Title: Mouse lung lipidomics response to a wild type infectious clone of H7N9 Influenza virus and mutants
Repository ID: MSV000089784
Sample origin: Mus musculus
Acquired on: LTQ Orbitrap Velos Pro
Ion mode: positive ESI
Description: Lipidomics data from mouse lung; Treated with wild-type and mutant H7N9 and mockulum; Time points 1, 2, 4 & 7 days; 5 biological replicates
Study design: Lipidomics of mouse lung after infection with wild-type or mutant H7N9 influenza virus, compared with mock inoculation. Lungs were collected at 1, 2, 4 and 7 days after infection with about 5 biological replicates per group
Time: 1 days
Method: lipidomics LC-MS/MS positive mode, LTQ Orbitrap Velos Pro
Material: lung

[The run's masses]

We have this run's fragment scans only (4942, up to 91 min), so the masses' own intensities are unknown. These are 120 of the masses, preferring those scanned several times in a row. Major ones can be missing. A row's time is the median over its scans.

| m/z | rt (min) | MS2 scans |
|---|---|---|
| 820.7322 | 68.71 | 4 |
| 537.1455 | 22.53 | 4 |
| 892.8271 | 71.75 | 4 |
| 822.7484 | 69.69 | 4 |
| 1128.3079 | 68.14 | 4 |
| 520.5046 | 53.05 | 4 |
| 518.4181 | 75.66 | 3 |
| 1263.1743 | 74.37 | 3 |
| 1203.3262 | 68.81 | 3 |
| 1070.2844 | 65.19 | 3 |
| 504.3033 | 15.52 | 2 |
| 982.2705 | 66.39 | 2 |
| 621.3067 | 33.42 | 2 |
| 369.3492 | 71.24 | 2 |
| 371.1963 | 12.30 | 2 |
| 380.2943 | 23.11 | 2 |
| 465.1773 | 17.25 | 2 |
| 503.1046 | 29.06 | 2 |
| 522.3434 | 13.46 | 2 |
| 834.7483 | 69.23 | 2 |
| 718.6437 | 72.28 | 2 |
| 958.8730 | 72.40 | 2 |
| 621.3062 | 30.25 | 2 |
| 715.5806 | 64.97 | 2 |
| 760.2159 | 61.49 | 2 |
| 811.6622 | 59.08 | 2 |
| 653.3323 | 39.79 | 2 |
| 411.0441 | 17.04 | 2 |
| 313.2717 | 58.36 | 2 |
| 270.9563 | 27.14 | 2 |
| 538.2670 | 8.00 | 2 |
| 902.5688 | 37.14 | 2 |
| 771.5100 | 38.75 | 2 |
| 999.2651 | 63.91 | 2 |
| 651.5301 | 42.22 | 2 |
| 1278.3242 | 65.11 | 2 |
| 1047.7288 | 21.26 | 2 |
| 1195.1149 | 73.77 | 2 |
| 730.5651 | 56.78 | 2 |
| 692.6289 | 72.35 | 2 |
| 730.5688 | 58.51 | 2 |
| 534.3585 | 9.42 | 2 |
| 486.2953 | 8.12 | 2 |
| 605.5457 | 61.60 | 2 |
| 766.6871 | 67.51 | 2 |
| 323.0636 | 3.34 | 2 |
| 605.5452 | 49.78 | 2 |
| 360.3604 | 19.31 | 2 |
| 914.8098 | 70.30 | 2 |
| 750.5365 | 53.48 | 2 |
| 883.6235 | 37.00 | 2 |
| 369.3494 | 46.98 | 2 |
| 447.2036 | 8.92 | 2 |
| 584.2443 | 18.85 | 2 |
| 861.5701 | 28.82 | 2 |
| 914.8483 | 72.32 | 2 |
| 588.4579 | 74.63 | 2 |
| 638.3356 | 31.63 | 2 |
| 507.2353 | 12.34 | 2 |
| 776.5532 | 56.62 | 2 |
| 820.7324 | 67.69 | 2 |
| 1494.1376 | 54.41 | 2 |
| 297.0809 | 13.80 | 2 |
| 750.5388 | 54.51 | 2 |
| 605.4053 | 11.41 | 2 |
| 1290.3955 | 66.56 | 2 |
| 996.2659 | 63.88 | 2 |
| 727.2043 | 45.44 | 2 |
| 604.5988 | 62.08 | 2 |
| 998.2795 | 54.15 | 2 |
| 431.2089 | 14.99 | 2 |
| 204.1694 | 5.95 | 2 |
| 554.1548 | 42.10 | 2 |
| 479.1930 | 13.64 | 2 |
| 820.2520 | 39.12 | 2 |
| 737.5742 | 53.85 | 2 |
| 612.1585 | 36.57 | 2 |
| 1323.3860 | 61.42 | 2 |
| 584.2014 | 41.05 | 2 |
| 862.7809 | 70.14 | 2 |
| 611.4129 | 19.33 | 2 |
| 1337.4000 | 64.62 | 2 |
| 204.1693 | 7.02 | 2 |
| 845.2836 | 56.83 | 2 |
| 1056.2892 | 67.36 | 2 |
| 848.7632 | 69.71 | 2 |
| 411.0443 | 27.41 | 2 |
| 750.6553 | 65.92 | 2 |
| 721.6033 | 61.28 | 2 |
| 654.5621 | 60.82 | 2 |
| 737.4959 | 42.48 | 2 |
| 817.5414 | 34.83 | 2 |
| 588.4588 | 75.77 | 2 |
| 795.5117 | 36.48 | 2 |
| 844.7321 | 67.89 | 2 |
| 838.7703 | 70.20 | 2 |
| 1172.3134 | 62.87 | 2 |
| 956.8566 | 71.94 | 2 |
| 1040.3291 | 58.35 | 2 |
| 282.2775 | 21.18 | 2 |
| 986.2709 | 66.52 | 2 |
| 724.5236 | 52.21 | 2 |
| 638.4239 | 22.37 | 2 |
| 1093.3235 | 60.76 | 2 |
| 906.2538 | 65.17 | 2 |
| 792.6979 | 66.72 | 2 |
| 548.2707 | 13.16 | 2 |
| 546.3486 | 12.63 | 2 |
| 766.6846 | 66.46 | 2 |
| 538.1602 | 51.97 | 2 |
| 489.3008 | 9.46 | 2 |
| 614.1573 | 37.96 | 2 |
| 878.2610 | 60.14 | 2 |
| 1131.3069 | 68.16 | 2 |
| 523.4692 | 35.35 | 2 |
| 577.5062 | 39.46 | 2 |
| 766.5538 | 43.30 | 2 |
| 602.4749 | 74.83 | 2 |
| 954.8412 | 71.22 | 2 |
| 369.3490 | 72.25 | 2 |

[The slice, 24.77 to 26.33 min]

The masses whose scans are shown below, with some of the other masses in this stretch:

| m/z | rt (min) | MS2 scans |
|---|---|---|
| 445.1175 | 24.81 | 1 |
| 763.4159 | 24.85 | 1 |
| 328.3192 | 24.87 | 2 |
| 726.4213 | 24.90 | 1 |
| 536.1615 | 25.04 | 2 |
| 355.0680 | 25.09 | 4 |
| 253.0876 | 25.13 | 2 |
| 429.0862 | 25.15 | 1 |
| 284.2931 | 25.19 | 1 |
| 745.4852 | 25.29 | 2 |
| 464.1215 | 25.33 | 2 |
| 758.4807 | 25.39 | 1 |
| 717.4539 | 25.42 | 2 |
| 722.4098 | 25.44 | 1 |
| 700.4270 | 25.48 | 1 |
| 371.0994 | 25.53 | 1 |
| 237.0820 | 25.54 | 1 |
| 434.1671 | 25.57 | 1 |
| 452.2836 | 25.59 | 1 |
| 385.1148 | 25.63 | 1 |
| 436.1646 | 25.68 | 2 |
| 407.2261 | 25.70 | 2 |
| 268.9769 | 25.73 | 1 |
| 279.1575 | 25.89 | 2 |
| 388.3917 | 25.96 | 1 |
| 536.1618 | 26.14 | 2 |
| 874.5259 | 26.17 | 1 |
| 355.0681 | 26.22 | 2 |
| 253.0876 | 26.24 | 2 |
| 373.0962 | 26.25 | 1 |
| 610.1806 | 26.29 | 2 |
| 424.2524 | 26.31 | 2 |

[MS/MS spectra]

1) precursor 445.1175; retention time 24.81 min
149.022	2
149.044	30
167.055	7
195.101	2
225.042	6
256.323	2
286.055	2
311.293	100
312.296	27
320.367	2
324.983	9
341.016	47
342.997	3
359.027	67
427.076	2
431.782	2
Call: Likely siloxane background ion. Estimated probability 0.95.

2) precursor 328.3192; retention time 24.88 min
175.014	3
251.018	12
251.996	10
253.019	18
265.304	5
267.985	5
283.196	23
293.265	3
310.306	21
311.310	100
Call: Ion formula probably C20H42NO2+. Much of the strong signal is not assigned to this ion.

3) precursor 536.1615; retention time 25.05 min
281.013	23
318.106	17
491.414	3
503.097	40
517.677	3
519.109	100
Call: Likely siloxane background ion. This scan alone may not settle the call. Estimated probability 0.93.

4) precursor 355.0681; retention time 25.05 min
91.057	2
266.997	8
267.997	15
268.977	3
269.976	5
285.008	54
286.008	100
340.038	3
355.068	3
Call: Likely siloxane background ion. This scan alone may not settle the call. Estimated probability 0.93.

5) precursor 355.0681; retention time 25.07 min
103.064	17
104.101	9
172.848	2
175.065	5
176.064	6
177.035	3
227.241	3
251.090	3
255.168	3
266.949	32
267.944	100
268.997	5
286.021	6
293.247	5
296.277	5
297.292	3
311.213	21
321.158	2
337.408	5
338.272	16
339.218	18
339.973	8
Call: Likely siloxane background ion. This scan alone may not settle the call. Estimated probability 0.93.

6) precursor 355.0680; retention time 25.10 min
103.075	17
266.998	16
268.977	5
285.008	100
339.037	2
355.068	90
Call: Likely siloxane background ion. Estimated probability 0.95.

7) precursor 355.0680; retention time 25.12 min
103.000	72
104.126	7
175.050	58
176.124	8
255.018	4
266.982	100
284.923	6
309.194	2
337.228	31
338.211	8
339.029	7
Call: Likely siloxane background ion. This scan alone may not settle the call. Estimated probability 0.93.

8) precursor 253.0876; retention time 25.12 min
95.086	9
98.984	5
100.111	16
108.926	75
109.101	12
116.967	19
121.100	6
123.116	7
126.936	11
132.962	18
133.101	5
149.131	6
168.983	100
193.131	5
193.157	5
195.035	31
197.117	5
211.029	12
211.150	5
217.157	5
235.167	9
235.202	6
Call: By mass alone: 149.131 C11H17+, 123.116 C9H15+, 121.100 C9H13+, 109.101 C8H13+, 95.086 C7H11+. No formula scored well. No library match.

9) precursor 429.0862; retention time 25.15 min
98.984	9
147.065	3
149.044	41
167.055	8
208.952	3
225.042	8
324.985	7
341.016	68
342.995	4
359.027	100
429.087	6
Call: Likely siloxane background ion. Estimated probability 0.95.

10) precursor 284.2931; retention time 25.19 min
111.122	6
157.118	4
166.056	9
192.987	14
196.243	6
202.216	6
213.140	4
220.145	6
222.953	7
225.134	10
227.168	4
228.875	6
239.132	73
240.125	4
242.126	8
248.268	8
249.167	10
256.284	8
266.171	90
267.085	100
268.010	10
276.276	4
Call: Ion formula probably C18H38NO+. Much of the strong signal is not assigned to this ion.

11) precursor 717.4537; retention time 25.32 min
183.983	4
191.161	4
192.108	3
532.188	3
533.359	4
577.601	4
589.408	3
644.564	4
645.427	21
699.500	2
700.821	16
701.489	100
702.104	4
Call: Ion formula probably C42H61N4O6+. This scan alone may not settle the call. Much of the strong signal is not assigned to this ion.

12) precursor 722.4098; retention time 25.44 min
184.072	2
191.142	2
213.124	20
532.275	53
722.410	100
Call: Ion C42H57N3NaO6+, likely [M+Na]+ of C42H57N3O6; structure open. Estimated probability 0.89. Likely class: Benzene and substituted derivatives.
Peak assignments:
191.142 C13H19O+
213.124 C13H18NaO+
532.275 C29H39N3NaO5+
722.410 C42H57N3NaO6+ precursor

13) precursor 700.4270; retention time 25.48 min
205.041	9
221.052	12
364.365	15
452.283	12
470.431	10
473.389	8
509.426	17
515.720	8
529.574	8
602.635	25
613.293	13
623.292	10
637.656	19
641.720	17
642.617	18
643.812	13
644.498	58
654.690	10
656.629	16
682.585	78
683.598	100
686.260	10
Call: Appears at about the same time as scan 12, and the two masses fit one molecule, C42H57N3O6, as [M+Na]+ there and [M+H]+ here. That would make the ion C42H58N3O6+.

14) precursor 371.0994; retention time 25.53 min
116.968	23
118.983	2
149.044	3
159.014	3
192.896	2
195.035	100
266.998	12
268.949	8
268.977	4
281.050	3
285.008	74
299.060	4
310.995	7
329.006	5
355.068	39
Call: Likely siloxane background ion. Estimated probability 0.95.

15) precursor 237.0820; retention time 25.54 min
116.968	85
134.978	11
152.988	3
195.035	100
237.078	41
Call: Likely inorganic or metal-containing ion. Estimated probability 0.93.

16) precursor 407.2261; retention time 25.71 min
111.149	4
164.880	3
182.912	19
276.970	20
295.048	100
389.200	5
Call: The ion is C20H39O4S2+. This scan alone may not settle the call. Much of the strong signal is not assigned to this ion.

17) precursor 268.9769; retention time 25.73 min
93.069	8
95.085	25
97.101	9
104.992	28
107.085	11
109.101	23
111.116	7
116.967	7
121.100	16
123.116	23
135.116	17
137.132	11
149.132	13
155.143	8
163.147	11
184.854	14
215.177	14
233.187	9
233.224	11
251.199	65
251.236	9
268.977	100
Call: No formula scored well. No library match.

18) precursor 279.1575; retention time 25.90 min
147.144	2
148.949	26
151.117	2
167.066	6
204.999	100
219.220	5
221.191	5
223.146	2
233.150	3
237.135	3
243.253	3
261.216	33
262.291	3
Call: The ion is C16H23O4+. This scan alone may not settle the call. Much of the strong signal is not assigned to this ion.

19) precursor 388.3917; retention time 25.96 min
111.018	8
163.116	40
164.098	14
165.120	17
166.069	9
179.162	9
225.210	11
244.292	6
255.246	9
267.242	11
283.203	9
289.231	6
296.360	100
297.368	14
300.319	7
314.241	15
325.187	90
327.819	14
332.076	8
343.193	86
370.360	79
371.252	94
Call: Ion formula probably C27H50N+. This scan alone may not settle the call.

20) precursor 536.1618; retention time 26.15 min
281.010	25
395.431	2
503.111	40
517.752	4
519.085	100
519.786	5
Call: Likely siloxane background ion. This scan alone may not settle the call. Estimated probability 0.93.

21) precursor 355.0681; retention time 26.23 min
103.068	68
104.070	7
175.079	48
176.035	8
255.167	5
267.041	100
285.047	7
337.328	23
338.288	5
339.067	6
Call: Likely siloxane background ion. This scan alone may not settle the call. Estimated probability 0.93.

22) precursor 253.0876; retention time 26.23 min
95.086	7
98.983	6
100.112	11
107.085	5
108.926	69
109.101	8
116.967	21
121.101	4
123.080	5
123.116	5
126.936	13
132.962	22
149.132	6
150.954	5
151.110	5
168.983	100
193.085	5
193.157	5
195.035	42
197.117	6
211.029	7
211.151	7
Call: By mass alone: 149.132 C11H17+, 123.116 C9H15+, 109.101 C8H13+, 95.086 C7H11+. No formula scored well. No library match.

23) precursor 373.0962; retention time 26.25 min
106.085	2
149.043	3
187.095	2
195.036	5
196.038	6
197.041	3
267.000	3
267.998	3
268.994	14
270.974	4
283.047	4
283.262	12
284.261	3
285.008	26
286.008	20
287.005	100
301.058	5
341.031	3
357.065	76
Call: Candidate ion formulas, none certain: C13H17N4O9+, score 0.10. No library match.

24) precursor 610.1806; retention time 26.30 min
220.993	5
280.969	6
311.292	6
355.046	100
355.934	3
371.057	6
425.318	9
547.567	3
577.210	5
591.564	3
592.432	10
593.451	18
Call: Likely siloxane background ion. This scan alone may not settle the call. Estimated probability 0.93.

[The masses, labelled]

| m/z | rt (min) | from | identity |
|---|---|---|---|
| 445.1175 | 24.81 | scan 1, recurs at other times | probably a siloxane background ion (perhaps background, or a peak's tail) |
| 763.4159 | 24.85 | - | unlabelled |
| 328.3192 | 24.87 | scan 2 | tentatively C20H42NO2+ (the spectrum may be mixed) |
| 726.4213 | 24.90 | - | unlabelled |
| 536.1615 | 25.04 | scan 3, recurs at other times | probably a siloxane background ion (perhaps background, or a peak's tail) |
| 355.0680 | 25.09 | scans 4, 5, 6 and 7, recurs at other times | probably a siloxane background ion (perhaps background, or a peak's tail) |
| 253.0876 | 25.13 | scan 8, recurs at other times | unlabelled (perhaps background, or a peak's tail) |
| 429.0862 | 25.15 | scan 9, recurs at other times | probably a siloxane background ion (perhaps background, or a peak's tail) |
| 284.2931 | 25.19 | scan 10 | tentatively C18H38NO+ (the spectrum may be mixed) |
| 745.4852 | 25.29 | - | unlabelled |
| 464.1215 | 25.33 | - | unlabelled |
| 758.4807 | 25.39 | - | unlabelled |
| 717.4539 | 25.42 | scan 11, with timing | probably [M+NH4]+ of the molecule that gives 722.4098 (C42H57N3O6) |
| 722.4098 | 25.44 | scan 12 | probably C42H57N3O6 [M+Na]+ |
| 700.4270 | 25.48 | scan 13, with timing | probably [M+H]+ of the molecule that gives 722.4098 (C42H57N3O6) |
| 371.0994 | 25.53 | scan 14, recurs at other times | probably a siloxane background ion (perhaps background, or a peak's tail) |
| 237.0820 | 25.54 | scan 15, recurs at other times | probably an inorganic or metal-containing ion (perhaps background, or a peak's tail) |
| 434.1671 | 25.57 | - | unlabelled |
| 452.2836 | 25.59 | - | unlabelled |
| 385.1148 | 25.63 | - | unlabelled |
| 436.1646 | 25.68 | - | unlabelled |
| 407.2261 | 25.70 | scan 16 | probably C20H39O4S2+ (the spectrum may be mixed) |
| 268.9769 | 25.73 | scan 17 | unlabelled |
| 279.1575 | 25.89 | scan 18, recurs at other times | probably C16H23O4+ (the spectrum may be mixed) (perhaps background, or a peak's tail) |
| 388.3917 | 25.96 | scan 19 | tentatively C27H50N+ |
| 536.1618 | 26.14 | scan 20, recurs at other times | probably a siloxane background ion (perhaps background, or a peak's tail) |
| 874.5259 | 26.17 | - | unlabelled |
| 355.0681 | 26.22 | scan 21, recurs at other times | probably a siloxane background ion (perhaps background, or a peak's tail) |
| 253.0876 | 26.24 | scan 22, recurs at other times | unlabelled (perhaps background, or a peak's tail) |
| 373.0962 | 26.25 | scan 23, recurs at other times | unlabelled (perhaps background, or a peak's tail) |
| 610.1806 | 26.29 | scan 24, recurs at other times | probably a siloxane background ion (perhaps background, or a peak's tail) |
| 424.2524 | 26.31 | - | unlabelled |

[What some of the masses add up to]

- At 25.44 min, 3 masses probably come from one molecule, C42H57N3O6: 722.4098 [M+Na]+, 700.4270 [M+H]+ and 717.4539 [M+NH4]+.